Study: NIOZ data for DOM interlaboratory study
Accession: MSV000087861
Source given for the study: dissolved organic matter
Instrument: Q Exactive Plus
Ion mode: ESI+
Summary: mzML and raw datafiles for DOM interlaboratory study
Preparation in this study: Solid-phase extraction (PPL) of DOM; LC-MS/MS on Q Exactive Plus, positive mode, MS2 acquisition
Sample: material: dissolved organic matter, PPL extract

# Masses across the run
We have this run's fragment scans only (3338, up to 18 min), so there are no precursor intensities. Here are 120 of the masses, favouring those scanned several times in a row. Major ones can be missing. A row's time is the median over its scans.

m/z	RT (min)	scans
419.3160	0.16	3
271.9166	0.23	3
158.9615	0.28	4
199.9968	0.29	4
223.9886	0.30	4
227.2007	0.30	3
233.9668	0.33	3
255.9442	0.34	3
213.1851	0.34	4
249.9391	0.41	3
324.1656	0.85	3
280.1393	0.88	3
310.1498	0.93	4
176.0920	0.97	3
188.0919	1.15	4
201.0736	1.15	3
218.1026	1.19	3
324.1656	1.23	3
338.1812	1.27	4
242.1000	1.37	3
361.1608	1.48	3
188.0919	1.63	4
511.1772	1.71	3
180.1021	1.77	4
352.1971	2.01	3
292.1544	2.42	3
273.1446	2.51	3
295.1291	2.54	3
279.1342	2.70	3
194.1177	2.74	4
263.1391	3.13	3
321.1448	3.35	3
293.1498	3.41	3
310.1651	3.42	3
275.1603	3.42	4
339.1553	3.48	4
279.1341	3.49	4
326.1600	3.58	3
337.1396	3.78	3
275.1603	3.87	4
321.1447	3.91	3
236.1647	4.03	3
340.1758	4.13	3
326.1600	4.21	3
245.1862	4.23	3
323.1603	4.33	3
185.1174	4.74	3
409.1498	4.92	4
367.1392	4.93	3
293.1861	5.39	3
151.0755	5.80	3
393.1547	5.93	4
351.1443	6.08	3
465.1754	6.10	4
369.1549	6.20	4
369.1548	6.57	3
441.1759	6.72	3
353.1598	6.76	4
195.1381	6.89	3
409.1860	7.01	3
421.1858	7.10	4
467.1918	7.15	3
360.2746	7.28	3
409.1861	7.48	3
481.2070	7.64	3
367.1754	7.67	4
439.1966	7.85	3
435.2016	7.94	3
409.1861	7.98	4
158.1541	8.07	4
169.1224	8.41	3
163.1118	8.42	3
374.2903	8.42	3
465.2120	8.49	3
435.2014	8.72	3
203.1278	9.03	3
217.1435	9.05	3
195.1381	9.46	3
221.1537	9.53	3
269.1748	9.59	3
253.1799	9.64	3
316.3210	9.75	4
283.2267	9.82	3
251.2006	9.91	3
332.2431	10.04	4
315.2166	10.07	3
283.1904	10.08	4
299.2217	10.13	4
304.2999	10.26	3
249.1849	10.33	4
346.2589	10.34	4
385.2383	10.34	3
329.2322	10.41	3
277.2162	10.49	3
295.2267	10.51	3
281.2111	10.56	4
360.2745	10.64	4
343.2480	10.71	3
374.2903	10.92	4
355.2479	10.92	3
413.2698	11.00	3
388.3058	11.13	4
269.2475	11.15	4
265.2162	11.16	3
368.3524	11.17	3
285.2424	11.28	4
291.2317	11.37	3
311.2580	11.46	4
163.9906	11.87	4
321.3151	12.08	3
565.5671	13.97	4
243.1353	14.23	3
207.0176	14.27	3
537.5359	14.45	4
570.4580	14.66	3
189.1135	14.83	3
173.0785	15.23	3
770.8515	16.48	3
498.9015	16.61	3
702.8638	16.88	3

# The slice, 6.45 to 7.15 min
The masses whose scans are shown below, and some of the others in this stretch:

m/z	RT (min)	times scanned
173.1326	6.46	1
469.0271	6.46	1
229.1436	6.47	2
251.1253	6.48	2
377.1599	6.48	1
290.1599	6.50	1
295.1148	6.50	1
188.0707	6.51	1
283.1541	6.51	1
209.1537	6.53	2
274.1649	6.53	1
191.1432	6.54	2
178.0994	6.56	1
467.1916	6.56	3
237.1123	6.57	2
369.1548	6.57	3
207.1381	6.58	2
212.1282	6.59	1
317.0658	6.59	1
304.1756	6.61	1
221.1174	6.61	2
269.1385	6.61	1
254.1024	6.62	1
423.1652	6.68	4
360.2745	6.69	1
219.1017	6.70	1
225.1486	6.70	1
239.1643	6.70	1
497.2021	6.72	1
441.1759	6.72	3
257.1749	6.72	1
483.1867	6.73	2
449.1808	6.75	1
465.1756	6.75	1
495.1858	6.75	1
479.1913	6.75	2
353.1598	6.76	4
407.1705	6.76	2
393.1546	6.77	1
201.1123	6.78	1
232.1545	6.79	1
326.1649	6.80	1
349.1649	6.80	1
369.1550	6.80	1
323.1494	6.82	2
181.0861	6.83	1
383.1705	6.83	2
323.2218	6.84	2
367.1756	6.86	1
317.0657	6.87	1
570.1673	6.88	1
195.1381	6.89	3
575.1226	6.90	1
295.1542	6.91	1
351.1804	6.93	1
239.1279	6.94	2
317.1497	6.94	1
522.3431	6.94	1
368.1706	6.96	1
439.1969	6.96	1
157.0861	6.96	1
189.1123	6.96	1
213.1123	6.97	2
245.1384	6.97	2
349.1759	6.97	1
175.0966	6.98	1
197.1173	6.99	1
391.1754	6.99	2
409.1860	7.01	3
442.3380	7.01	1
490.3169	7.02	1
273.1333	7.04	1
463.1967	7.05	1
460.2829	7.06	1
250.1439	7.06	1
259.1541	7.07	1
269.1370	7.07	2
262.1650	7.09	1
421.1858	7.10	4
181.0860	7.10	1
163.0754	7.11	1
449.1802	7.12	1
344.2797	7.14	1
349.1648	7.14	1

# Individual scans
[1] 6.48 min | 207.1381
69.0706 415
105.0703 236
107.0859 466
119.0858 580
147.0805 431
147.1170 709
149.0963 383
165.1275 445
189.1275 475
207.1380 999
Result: The ion is C13H19O2+. Confidence 1.00.
Fragment ions:
- 69.0706 C5H9+ (C8H10O2 lost)
- 105.0703 C8H9+ (C5H10O2 lost)
- 107.0859 C8H11+ (C5H8O2 lost)
- 119.0858 C9H11+ (C4H8O2 lost)
- 147.0805 C10H11O+ (C3H8O lost)
- 147.1170 C11H15+ (C2H4O2 lost)
- 149.0963 C10H13O+ (C3H6O lost)
- 165.1275 C11H17O+ (C2H2O lost)
- 189.1275 C13H17O+ (H2O lost)
- 207.1380 C13H19O2+ precursor

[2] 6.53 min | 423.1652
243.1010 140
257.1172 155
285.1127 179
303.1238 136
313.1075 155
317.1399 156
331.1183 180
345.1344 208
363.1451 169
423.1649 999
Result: The ion is C21H27O9+. Confidence 0.91.
Fragment ions:
- 257.1172 C16H17O3+ (C5H10O6 lost)
- 285.1127 C17H17O4+ (C4H10O5 lost)
- 303.1238 C17H19O5+ (C4H8O4 lost)
- 313.1075 C18H17O5+
- 317.1399 C18H21O5+ (C3H6O4 lost)
- 331.1183 C18H19O6+ (C3H8O3 lost)
- 345.1344 C19H21O6+ (C2H6O3 lost)
- 363.1451 C19H23O7+ (C2H4O2 lost)
- 423.1649 C21H27O9+ precursor

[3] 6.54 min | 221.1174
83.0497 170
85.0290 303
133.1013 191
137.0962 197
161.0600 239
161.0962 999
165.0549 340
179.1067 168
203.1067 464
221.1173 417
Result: The ion is C13H17O3+. Confidence 1.00.
Fragment ions:
- 83.0497 C5H7O+ (C8H10O2 lost)
- 85.0290 C4H5O2+ (C9H12O lost)
- 133.1013 C10H13+ (C3H4O3 lost)
- 137.0962 C9H13O+ (C4H4O2 lost)
- 161.0600 C10H9O2+ (C3H8O lost)
- 161.0962 C11H13O+ (C2H4O2 lost)
- 165.0549 C9H9O3+ (C4H8 lost)
- 179.1067 C11H15O2+ (C2H2O lost)
- 203.1067 C13H15O2+ (H2O lost)
- 221.1173 C13H17O3+ precursor

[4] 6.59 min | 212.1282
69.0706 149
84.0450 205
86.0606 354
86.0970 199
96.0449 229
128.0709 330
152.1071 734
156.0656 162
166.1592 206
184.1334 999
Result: The ion is C11H18NO3+. Confidence 0.98. Class: Carboxylic acids and derivatives.
Fragment ions:
- 69.0706 C5H9+ (C6H9NO3 lost)
- 84.0450 C4H6NO+ (C7H12O2 lost)
- 86.0606 C4H8NO+ (C7H10O2 lost)
- 86.0970 C5H12N+ (C6H6O3 lost)
- 96.0449 C5H6NO+ (C6H12O2 lost)
- 128.0709 C6H10NO2+ (C5H8O lost)
- 152.1071 C9H14NO+ (C2H4O2 lost)
- 156.0656 C7H10NO3+ (C4H8 lost)
- 184.1334 C10H18NO2+ (CO lost)

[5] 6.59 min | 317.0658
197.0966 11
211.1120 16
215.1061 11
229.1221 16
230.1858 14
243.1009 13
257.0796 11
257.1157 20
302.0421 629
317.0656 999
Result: The ion is C16H13O7+. Confidence 0.99.
Fragment ions:
- 302.0421 C15H10O7+•
- 317.0656 C16H13O7+ precursor

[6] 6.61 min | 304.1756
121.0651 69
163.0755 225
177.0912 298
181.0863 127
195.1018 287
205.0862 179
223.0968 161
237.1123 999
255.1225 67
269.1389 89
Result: Ion C14H26NO6+, likely [M+NH4]+ of C14H22O6; structure open. Confidence 0.98.
Fragment ions:
- 121.0651 C8H9O+
- 163.0755 C10H11O2+
- 177.0912 C11H13O2+
- 195.1018 C11H15O3+
- 205.0862 C12H13O3+
- 223.0968 C12H15O4+
- 237.1123 C13H17O4+
- 255.1225 C13H19O5+
- 269.1389 C14H21O5+ (H2O + NH3 lost)

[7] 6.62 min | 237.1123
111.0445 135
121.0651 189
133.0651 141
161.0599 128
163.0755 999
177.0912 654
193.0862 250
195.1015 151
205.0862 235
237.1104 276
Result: The ion is C13H17O4+. Confidence 1.00.
Fragment ions:
- 111.0445 C6H7O2+ (C7H10O2 lost)
- 121.0651 C8H9O+ (C5H8O3 lost)
- 133.0651 C9H9O+ (C4H8O3 lost)
- 161.0599 C10H9O2+ (C3H8O2 lost)
- 163.0755 C10H11O2+ (C3H6O2 lost)
- 177.0912 C11H13O2+ (C2H4O2 lost)
- 193.0862 C11H13O3+ (C2H4O lost)
- 195.1015 C11H15O3+ (C2H2O lost)
- 205.0862 C12H13O3+ (CH4O lost)
- 237.1104 C13H17O4+ precursor

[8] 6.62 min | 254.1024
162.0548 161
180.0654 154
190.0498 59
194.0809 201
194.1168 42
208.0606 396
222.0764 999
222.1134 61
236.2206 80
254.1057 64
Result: The ion is C12H16NO5+. Confidence 1.00.
Chance of each structure for C12H15NO5 [M+H]+:
- COC(=O)CCc1c(C=O)[nH]c(C(=O)OC)c1C: 0.08
- methyl 2-cyano-5-(2-methoxy-5-oxofuran-2-yl)pentanoate, COC(=O)C(C#N)CCCC1(OC)C=CC(=O)O1: 0.05
- other: 0.87
Fragment ions:
- 162.0548 C9H8NO2+ (C3H8O3 lost)
- 180.0654 C9H10NO3+ (C3H6O2 lost)
- 190.0498 C10H8NO3+
- 194.0809 C10H12NO3+ (C2H4O2 lost)
- 208.0606 C10H10NO4+ (C2H6O lost)
- 222.0764 C11H12NO4+ (CH4O lost)
- 254.1057 C12H16NO5+ precursor

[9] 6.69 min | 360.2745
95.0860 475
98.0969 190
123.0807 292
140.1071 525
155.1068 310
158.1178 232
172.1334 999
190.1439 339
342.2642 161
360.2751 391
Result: Ion C19H38NO5+, likely [M+H]+ of C19H37NO5; structure open. Confidence 0.97.
Fragment ions:
- 95.0860 C7H11+
- 98.0969 C6H12N+
- 123.0807 C8H11O+
- 140.1071 C8H14NO+
- 155.1068 C9H15O2+
- 158.1178 C8H16NO2+
- 172.1334 C9H18NO2+ (C10H20O3 lost)
- 190.1439 C9H20NO3+ (C10H18O2 lost)
- 342.2642 C19H36NO4+ (H2O lost)
- 360.2751 C19H38NO5+ precursor

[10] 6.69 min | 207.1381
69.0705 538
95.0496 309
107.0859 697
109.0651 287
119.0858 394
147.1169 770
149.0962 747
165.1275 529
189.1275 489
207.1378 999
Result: The ion is C13H19O2+. Confidence 1.00.
Fragment ions:
- 69.0705 C5H9+ (C8H10O2 lost)
- 95.0496 C6H7O+ (C7H12O lost)
- 107.0859 C8H11+ (C5H8O2 lost)
- 109.0651 C7H9O+ (C6H10O lost)
- 119.0858 C9H11+ (C4H8O2 lost)
- 147.1169 C11H15+ (C2H4O2 lost)
- 149.0962 C10H13O+ (C3H6O lost)
- 165.1275 C11H17O+ (C2H2O lost)
- 189.1275 C13H17O+ (H2O lost)
- 207.1378 C13H19O2+ precursor

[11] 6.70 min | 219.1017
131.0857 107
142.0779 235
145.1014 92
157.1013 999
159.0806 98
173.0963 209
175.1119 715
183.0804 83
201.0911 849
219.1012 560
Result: The ion is C13H15O3+. Confidence 1.00.
Fragment ions:
- 131.0857 C10H11+ (C3H4O3 lost)
- 142.0779 C11H10+•
- 145.1014 C11H13+ (C2H2O3 lost)
- 157.1013 C12H13+ (CH2O3 lost)
- 159.0806 C11H11O+ (C2H4O2 lost)
- 173.0963 C12H13O+ (CH2O2 lost)
- 175.1119 C12H15O+ (CO2 lost)
- 183.0804 C13H11O+ (2 H2O lost)
- 201.0911 C13H13O2+ (H2O lost)
- 219.1012 C13H15O3+ precursor

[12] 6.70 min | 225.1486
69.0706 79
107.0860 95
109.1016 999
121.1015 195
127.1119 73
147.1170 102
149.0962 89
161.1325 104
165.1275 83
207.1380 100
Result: Ion C13H21O3+, likely [M+H]+ of C13H20O3; structure open. Confidence 0.88.
Fragment ions:
- 69.0706 C5H9+ (C8H12O3 lost)
- 107.0860 C8H11+ (C5H10O3 lost)
- 109.1016 C8H13+ (C5H8O3 lost)
- 121.1015 C9H13+ (C4H8O3 lost)
- 127.1119 C8H15O+ (C5H6O2 lost)
- 147.1170 C11H15+ (C2H6O3 lost)
- 149.0962 C10H13O+ (C3H8O2 lost)
- 161.1325 C12H17+ (CH2O2 + H2O lost)
- 165.1275 C11H17O+ (C2H4O2 lost)
- 207.1380 C13H19O2+ (H2O lost)

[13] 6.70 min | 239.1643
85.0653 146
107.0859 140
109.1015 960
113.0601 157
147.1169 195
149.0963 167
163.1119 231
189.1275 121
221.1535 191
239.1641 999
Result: The ion is C14H23O3+. Confidence 1.00.
Fragment ions:
- 85.0653 C5H9O+ (C9H14O2 lost)
- 107.0859 C8H11+ (C6H12O3 lost)
- 109.1015 C8H13+ (C6H10O3 lost)
- 113.0601 C6H9O2+ (C8H14O lost)
- 147.1169 C11H15+ (C3H8O3 lost)
- 149.0963 C10H13O+ (C4H10O2 lost)
- 163.1119 C11H15O+ (C3H8O2 lost)
- 189.1275 C13H17O+
- 221.1535 C14H21O2+ (H2O lost)
- 239.1641 C14H23O3+ precursor

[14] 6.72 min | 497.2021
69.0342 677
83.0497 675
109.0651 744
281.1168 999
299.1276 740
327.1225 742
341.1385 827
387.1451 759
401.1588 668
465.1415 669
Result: Best ion formula, uncertain: C24H33O11+. Confidence 0.83.
Fragment ions:
- 69.0342 C4H5O+
- 83.0497 C5H7O+
- 109.0651 C7H9O+
- 387.1451 C21H23O7+

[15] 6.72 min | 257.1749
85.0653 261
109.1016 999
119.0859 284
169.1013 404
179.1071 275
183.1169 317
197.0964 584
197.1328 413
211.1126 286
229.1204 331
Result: Ion C14H25O4+, likely [M+H]+ of C14H24O4; structure open. Confidence 0.78.
Fragment ions:
- 85.0653 C5H9O+ (C9H16O3 lost)
- 109.1016 C8H13+ (C6H12O4 lost)
- 119.0859 C9H11+
- 169.1013 C13H13+
- 179.1071 C11H15O2+

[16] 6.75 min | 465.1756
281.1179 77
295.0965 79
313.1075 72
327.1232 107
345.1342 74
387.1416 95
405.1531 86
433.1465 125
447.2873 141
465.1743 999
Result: Best ion formula, uncertain: C23H29O10+. Confidence 0.89.
Fragment ions:
- 281.1179 C18H17O3+ (C5H12O7 lost)
- 313.1075 C18H17O5+ (C5H12O5 lost)
- 327.1232 C19H19O5+ (C4H10O5 lost)
- 345.1342 C19H21O6+ (C4H8O4 lost)
- 465.1743 C23H29O10+ precursor

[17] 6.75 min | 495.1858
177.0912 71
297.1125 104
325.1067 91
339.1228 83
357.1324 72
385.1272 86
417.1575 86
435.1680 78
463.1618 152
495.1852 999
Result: The ion is C24H31O11+. Confidence 0.90.
Fragment ions:
- 177.0912 C11H13O2+
- 297.1125 C18H17O4+ (C6H14O7 lost)
- 463.1618 C23H27O10+ (CH4O lost)
- 495.1852 C24H31O11+ precursor

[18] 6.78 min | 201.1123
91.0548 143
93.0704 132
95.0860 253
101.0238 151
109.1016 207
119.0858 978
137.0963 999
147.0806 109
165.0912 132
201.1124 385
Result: The ion is C10H17O4+. Confidence 1.00.
Fragment ions:
- 91.0548 C7H7+
- 93.0704 C7H9+ (C3H8O4 lost)
- 95.0860 C7H11+ (C3H6O4 lost)
- 101.0238 C4H5O3+ (C6H12O lost)
- 109.1016 C8H13+ (C2H4O4 lost)
- 119.0858 C9H11+
- 137.0963 C9H13O+ (CH2O2 + H2O lost)
- 147.0806 C10H11O+ (3 H2O lost)
- 165.0912 C10H13O2+ (2 H2O lost)
- 201.1124 C10H17O4+ precursor

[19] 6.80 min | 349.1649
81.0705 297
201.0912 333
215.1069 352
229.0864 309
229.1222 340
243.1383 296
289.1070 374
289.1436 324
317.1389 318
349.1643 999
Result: The ion is C19H25O6+. Confidence 1.00.
Fragment ions:
- 81.0705 C6H9+
- 201.0912 C13H13O2+ (C6H12O4 lost)
- 215.1069 C14H15O2+ (C5H10O4 lost)
- 229.0864 C14H13O3+ (C5H12O3 lost)
- 229.1222 C15H17O2+ (C4H8O4 lost)
- 243.1383 C16H19O2+ (C3H6O4 lost)
- 289.1070 C16H17O5+ (C3H8O lost)
- 289.1436 C17H21O4+ (C2H4O2 lost)
- 317.1389 C18H21O5+ (CH4O lost)
- 349.1643 C19H25O6+ precursor

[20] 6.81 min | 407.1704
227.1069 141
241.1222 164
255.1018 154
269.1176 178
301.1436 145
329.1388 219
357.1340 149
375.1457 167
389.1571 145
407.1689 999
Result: Ion C21H27O8+, likely [M+H]+ of C21H26O8; structure open. Confidence 0.89.
Fragment ions:
- 227.1069 C15H15O2+ (C6H12O6 lost)
- 241.1222 C16H17O2+ (C5H10O6 lost)
- 255.1018 C16H15O3+ (C5H12O5 lost)
- 269.1176 C17H17O3+ (C4H10O5 lost)
- 301.1436 C18H21O4+ (C3H6O4 lost)
- 329.1388 C19H21O5+ (C2H6O3 lost)
- 357.1340 C20H21O6+
- 375.1457 C20H23O7+ (CH4O lost)
- 407.1689 C21H27O8+ precursor

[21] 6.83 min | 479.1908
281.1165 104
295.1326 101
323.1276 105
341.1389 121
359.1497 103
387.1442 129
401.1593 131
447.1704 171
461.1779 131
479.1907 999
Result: Best ion formula, uncertain: C24H31O10+. Confidence 0.83.
Fragment ions:
- 341.1389 C20H21O5+ (C4H10O5 lost)
- 359.1497 C20H23O6+ (C4H8O4 lost)
- 387.1442 C21H23O7+ (C3H8O3 lost)
- 479.1907 C24H31O10+ precursor

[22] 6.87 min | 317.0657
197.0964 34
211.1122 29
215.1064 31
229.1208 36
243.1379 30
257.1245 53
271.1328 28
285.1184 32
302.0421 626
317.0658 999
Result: The ion is C16H13O7+. Confidence 0.99.
Fragment ions:
- 302.0421 C15H10O7+•
- 317.0658 C16H13O7+ precursor

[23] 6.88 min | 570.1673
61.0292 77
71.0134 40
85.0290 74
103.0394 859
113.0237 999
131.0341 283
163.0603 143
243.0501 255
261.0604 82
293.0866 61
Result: Ion C21H32NO17+, likely [M+NH4]+ of C21H28O17; structure open. Confidence 0.92. Class: Carboxylic acids and derivatives.
Fragment ions:
- 61.0292 C2H5O2+
- 85.0290 C4H5O2+
- 103.0394 C4H7O3+
- 113.0237 C5H5O3+
- 131.0341 C5H7O4+
- 163.0603 C6H11O5+
- 243.0501 C10H11O7+
- 261.0604 C10H13O8+

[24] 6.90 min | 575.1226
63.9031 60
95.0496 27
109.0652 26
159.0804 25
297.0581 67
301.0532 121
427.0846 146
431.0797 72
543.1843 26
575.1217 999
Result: Comes out with scan 23, and the two masses fit one molecule, C21H28O17, as [M+NH4]+ there and [M+Na]+ here. Without that clue: Small ions: 109.0652 C7H9O+, 95.0496 C6H7O+.

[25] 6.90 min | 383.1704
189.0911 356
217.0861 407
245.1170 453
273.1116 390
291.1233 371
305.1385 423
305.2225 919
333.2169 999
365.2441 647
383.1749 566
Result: Not annotated.

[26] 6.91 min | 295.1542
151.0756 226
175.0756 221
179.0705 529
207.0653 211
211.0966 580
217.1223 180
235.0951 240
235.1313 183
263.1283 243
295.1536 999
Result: Ion C16H23O5+, likely [M+H]+ of C16H22O5; structure open. Confidence 0.77.
Fragment ions:
- 151.0756 C9H11O2+ (C7H12O3 lost)
- 175.0756 C11H11O2+ (C5H12O3 lost)
- 179.0705 C10H11O3+ (C6H12O2 lost)
- 207.0653 C11H11O4+ (C5H12O lost)
- 211.0966 C11H15O4+ (C5H8O lost)
- 217.1223 C14H17O2+ (C2H6O3 lost)
- 263.1283 C15H19O4+ (CH4O lost)
- 295.1536 C16H23O5+ precursor

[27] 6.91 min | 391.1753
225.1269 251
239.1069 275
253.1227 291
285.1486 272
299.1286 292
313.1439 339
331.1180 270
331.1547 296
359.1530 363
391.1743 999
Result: Ion C21H27O7+, likely [M+H]+ of C21H26O7; structure open. Confidence 0.87.
Fragment ions:
- 239.1069 C16H15O2+ (C5H12O5 lost)
- 253.1227 C17H17O2+ (C4H10O5 lost)
- 285.1486 C18H21O3+ (C3H6O4 lost)
- 299.1286 C18H19O4+ (C3H8O3 lost)
- 313.1439 C19H21O4+ (C2H6O3 lost)
- 331.1180 C18H19O6+ (C3H8O lost)
- 331.1547 C19H23O5+ (C2H4O2 lost)
- 391.1743 C21H27O7+ precursor

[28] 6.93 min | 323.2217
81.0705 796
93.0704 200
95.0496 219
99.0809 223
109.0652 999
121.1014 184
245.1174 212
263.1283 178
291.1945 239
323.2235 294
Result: The ion is C19H31O4+. Confidence 0.99.
Fragment ions:
- 81.0705 C6H9+
- 93.0704 C7H9+
- 95.0496 C6H7O+
- 99.0809 C6H11O+
- 109.0652 C7H9O+
- 121.1014 C9H13+
- 323.2235 C19H31O4+ precursor

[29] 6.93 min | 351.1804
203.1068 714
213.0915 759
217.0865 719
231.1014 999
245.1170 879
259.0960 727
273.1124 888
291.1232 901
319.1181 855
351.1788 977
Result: The ion is C19H27O6+. Confidence 0.97.
Fragment ions:
- 203.1068 C13H15O2+ (C6H12O4 lost)
- 217.0865 C13H13O3+ (C6H14O3 lost)
- 231.1014 C14H15O3+ (C5H12O3 lost)
- 245.1170 C15H17O3+ (C4H10O3 lost)
- 273.1124 C16H17O4+
- 291.1232 C16H19O5+ (C3H8O lost)
- 351.1788 C19H27O6+ precursor

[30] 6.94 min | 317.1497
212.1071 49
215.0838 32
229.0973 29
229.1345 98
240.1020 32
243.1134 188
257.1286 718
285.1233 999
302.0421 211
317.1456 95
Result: Ion C17H21N2O4+, likely [M+H]+ of C17H20N2O4; structure open. Confidence 0.83.
Fragment ions:
- 212.1071 C14H14NO+ (C3H7NO3 lost)
- 229.1345 C14H17N2O+ (C3H4O3 lost)
- 243.1134 C14H15N2O2+ (C3H6O2 lost)
- 257.1286 C15H17N2O2+ (C2H4O2 lost)
- 285.1233 C16H17N2O3+ (CH4O lost)

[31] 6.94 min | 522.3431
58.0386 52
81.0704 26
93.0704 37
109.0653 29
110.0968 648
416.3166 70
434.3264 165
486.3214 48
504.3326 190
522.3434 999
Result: The ion is C29H48NO7+. Confidence 0.99.
Fragment ions:
- 93.0704 C7H9+
- 109.0653 C7H9O+
- 110.0968 C7H12N+
- 416.3166 C26H42NO3+ (C3H6O4 lost)
- 486.3214 C29H44NO5+ (2 H2O lost)
- 504.3326 C29H46NO6+ (H2O lost)
- 522.3434 C29H48NO7+ precursor

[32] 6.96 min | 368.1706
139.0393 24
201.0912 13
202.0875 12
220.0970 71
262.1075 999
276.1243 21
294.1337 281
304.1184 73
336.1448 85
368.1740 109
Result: The ion is C18H26NO7+. Confidence 1.00.
Fragment ions:
- 220.0970 C12H14NO3+ (C6H12O4 lost)
- 262.1075 C14H16NO4+ (C4H10O3 lost)
- 294.1337 C15H20NO5+ (C3H6O2 lost)
- 304.1184 C16H18NO5+
- 336.1448 C17H22NO6+ (CH4O lost)
- 368.1740 C18H26NO7+ precursor

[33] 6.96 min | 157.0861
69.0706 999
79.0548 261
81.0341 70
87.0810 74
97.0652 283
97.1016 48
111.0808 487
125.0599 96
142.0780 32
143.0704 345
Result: The ion is C8H13O3+. Confidence 1.00.
Fragment ions:
- 69.0706 C5H9+ (C3H4O3 lost)
- 79.0548 C6H7+ (C2H6O3 lost)
- 81.0341 C5H5O+ (C3H8O2 lost)
- 87.0810 C5H11O+ (C3H2O2 lost)
- 97.0652 C6H9O+ (C2H4O2 lost)
- 111.0808 C7H11O+ (CH2O2 lost)
- 125.0599 C7H9O2+ (CH4O lost)
- 143.0704 C7H11O3+ (CH2 lost)

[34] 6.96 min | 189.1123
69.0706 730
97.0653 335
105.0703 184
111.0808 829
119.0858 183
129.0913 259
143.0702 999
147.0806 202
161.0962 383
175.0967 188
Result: Ion C9H17O4+, likely [M+H]+ of C9H16O4; structure open. Confidence 0.94.
Fragment ions:
- 69.0706 C5H9+ (C4H8O4 lost)
- 97.0653 C6H9O+ (C3H8O3 lost)
- 105.0703 C8H9+
- 111.0808 C7H11O+ (C2H6O3 lost)
- 129.0913 C7H13O2+ (C2H4O2 lost)
- 143.0702 C7H11O3+ (C2H6O lost)
- 175.0967 C8H15O4+ (CH2 lost)

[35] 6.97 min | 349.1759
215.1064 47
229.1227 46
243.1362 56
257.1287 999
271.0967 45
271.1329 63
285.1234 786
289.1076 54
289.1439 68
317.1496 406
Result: Best ion formula, uncertain: C18H25N2O5+. Confidence 0.68.
Fragment ions:
- 215.1064 C14H15O2+ (C4H10N2O3 lost)
- 229.1227 C15H17O2+ (C3H8N2O3 lost)
- 257.1287 C15H17N2O2+ (C3H8O3 lost)
- 271.0967 C16H15O4+
- 271.1329 C17H19O3+ (CH6N2O2 lost)
- 285.1234 C16H17N2O3+
- 289.1076 C16H17O5+ (C2H8N2 lost)
- 289.1439 C17H21O4+ (CH4N2O lost)
- 317.1496 C17H21N2O4+ (CH4O lost)

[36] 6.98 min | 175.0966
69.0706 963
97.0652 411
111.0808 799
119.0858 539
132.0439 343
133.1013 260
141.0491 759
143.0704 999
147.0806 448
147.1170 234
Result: The ion is C8H15O4+.

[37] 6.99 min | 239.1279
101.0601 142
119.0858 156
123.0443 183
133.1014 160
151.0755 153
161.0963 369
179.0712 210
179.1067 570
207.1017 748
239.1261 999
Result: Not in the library, but it fragments like Methyl jasmonate (CCC=CCC1C(=O)CCC1CC(=O)OC) offset by +13.9793 = +O -H2. So [M+H]+ of C13H18O4. The link is tentative.
Fragment ions:
- 119.0858 C9H11+ (C4H8O4 lost)
- 123.0443 C7H7O2+ (C6H12O2 lost)
- 133.1014 C10H13+ (C3H6O4 lost)
- 151.0755 C9H11O2+ (C4H8O2 lost)
- 161.0963 C11H13O+ (C2H6O3 lost)
- 179.0712 C10H11O3+ (C3H8O lost)
- 179.1067 C11H15O2+ (C2H4O2 lost)
- 207.1017 C12H15O3+ (CH4O lost)
- 239.1261 C13H19O4+ precursor

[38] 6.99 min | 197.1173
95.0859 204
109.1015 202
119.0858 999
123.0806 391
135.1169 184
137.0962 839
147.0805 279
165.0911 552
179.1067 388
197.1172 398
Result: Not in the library, but it fragments like Methyl jasmonate (CCC=CCC1C(=O)CCC1CC(=O)OC) offset by -28.0313 = -C2H4. So [M+H]+ of C11H16O3. The scaffold is a hypothesis.
Fragment ions:
- 95.0859 C7H11+ (C4H6O3 lost)
- 109.1015 C8H13+ (C3H4O3 lost)
- 119.0858 C9H11+ (C2H6O3 lost)
- 123.0806 C8H11O+ (C3H6O2 lost)
- 137.0962 C9H13O+ (C2H4O2 lost)
- 147.0805 C10H11O+
- 165.0911 C10H13O2+ (CH4O lost)
- 179.1067 C11H15O2+ (H2O lost)
- 197.1172 C11H17O3+ precursor

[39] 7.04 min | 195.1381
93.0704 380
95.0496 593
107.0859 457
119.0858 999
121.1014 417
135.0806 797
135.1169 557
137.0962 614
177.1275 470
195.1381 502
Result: The ion is C12H19O2+. Confidence 1.00.
Fragment ions:
- 93.0704 C7H9+ (C5H10O2 lost)
- 95.0496 C6H7O+ (C6H12O lost)
- 107.0859 C8H11+ (C4H8O2 lost)
- 119.0858 C9H11+ (C3H8O2 lost)
- 121.1014 C9H13+ (C3H6O2 lost)
- 135.0806 C9H11O+ (C3H8O lost)
- 135.1169 C10H15+ (C2H4O2 lost)
- 137.0962 C9H13O+ (C3H6O lost)
- 177.1275 C12H17O+ (H2O lost)
- 195.1381 C12H19O2+ precursor

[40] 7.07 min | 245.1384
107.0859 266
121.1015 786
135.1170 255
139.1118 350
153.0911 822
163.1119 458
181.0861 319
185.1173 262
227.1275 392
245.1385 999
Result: The ion is C12H21O5+. Confidence 1.00.
Fragment ions:
- 107.0859 C8H11+ (C4H10O5 lost)
- 121.1015 C9H13+ (C3H8O5 lost)
- 135.1170 C10H15+ (C2H6O5 lost)
- 139.1118 C9H15O+ (C3H6O4 lost)
- 153.0911 C9H13O2+ (C3H8O3 lost)
- 163.1119 C11H15O+
- 181.0861 C10H13O3+
- 185.1173 C10H17O3+ (C2H4O2 lost)
- 245.1385 C12H21O5+ precursor

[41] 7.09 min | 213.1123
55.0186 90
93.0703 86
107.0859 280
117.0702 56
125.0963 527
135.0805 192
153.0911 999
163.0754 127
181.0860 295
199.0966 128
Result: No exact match. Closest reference: Genipin, COC(=O)C1=COC(O)C2C(CO)=CCC12 ([M+H-H2O]+ 209.0808), shifted by +4.0313 (+H4). That gives C11H17O4+. The formula is firmer than the structure.
Fragment ions:
- 55.0186 C3H3O+ (C8H14O3 lost)
- 93.0703 C7H9+ (C4H8O4 lost)
- 107.0859 C8H11+ (C3H6O4 lost)
- 125.0963 C8H13O+ (C3H4O3 lost)
- 135.0805 C9H11O+ (C2H6O3 lost)
- 153.0911 C9H13O2+ (C2H4O2 lost)
- 163.0754 C10H11O2+
- 181.0860 C10H13O3+ (CH4O lost)
- 199.0966 C10H15O4+ (CH2 lost)

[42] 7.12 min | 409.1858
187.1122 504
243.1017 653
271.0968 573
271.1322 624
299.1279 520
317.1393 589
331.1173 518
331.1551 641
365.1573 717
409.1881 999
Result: Ion C21H29O8+, likely [M+H]+ of C21H28O8; structure open. Confidence 0.95.
Fragment ions:
- 187.1122 C13H15O+
- 243.1017 C15H15O3+ (C6H14O5 lost)
- 299.1279 C18H19O4+
- 317.1393 C18H21O5+ (C3H8O3 lost)
- 331.1551 C19H23O5+ (C2H6O3 lost)
- 409.1881 C21H29O8+ precursor

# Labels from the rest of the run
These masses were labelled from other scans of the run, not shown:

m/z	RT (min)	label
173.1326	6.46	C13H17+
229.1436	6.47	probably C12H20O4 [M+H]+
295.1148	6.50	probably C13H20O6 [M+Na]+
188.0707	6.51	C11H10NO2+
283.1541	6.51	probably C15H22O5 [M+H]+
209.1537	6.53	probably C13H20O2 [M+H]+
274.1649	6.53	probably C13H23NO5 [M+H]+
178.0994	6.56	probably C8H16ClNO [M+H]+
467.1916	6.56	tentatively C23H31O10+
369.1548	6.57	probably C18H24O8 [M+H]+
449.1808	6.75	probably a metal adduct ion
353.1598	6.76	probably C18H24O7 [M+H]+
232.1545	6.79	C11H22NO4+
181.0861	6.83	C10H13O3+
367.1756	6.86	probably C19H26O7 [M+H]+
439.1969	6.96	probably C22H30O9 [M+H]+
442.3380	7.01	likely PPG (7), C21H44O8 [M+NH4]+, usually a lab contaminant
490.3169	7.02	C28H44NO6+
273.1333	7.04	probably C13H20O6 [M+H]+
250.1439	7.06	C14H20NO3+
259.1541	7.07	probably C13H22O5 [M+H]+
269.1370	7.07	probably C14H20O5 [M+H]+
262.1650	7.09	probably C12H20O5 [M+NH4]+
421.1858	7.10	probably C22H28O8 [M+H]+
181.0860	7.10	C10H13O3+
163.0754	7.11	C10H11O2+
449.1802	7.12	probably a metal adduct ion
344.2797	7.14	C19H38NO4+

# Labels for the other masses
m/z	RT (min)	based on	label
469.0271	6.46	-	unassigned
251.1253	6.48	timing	probably [M+Na]+ of the molecule that gives 229.1436 (C12H20O4)
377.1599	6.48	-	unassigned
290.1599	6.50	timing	probably [M+NH4]+ of the molecule that gives 295.1148 (C13H20O6)
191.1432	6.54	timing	probably [M+H-H2O]+ of the molecule that gives 209.1537 (C13H20O2)
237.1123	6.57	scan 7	C13H17O4+
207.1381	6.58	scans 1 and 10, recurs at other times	C13H19O2+ (perhaps background, or a peak's tail)
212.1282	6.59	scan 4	C11H18NO3+
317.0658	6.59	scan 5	C16H13O7+
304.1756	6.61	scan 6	probably C14H22O6 [M+NH4]+
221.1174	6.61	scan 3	C13H17O3+
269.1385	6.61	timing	probably [M+H-H2O]+ of the molecule that gives 304.1756 (C14H22O6)
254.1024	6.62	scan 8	C12H16NO5+
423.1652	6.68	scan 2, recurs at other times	C21H27O9+ (perhaps background, or a peak's tail)
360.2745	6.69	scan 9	probably C19H37NO5 [M+H]+
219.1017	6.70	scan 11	C13H15O3+
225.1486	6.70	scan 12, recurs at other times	probably C13H20O3 [M+H]+ (perhaps background, or a peak's tail)
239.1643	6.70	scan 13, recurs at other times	C14H23O3+ (perhaps background, or a peak's tail)
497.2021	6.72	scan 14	tentatively C24H33O11+
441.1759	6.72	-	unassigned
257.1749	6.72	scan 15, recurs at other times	probably C14H24O4 [M+H]+ (perhaps background, or a peak's tail)
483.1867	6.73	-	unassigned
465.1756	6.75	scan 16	tentatively C23H29O10+
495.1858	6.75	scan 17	C24H31O11+
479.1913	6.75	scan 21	tentatively C24H31O10+
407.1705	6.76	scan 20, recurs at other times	probably C21H26O8 [M+H]+ (perhaps background, or a peak's tail)
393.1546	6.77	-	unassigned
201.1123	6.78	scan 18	C10H17O4+
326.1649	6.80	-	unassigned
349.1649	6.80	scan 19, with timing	probably [M+H-H2O]+ of the molecule that gives 367.1756 (C19H26O7)
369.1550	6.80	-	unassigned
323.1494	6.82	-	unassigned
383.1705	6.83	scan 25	unassigned
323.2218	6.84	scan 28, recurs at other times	C19H31O4+ (perhaps background, or a peak's tail)
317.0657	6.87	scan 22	C16H13O7+
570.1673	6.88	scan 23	probably C21H28O17 [M+NH4]+
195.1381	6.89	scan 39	C12H19O2+
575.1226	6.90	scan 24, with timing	probably [M+Na]+ of the molecule that gives 570.1673 (C21H28O17)
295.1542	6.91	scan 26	probably C16H22O5 [M+H]+
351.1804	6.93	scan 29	C19H27O6+
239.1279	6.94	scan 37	probably C13H18O4 [M+H]+
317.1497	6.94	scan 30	probably C17H20N2O4 [M+H]+
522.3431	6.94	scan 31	C29H48NO7+
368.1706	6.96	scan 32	C18H26NO7+
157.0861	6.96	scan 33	C8H13O3+
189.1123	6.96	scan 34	probably C9H16O4 [M+H]+
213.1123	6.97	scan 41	C11H17O4+
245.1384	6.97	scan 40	C12H21O5+
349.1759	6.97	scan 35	tentatively C18H25N2O5+
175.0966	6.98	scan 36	probably C8H15O4+
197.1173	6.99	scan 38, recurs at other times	probably C11H16O3 [M+H]+ (perhaps background, or a peak's tail)
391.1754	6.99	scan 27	probably C21H26O7 [M+H]+
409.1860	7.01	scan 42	probably C21H28O8 [M+H]+
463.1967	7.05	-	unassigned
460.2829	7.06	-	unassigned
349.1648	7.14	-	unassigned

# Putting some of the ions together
- At 6.47 min, 2 masses probably come from one molecule, C12H20O4: 229.1436 [M+H]+ and 251.1253 [M+Na]+.
- At 6.50 min, 2 masses probably come from one molecule, C13H20O6: 295.1148 [M+Na]+ and 290.1599 [M+NH4]+.
- At 6.53 min, 2 masses probably come from one molecule, C13H20O2: 209.1537 [M+H]+ and 191.1432 [M+H-H2O]+.
- At 6.61 min, 2 masses probably come from one molecule, C14H22O6: 304.1756 [M+NH4]+ and 269.1385 [M+H-H2O]+.
- At 6.86 min, 2 masses probably come from one molecule, C19H26O7: 367.1756 [M+H]+ and 349.1649 [M+H-H2O]+.
- At 6.88 min, 2 masses probably come from one molecule, C21H28O17: 570.1673 [M+NH4]+ and 575.1226 [M+Na]+.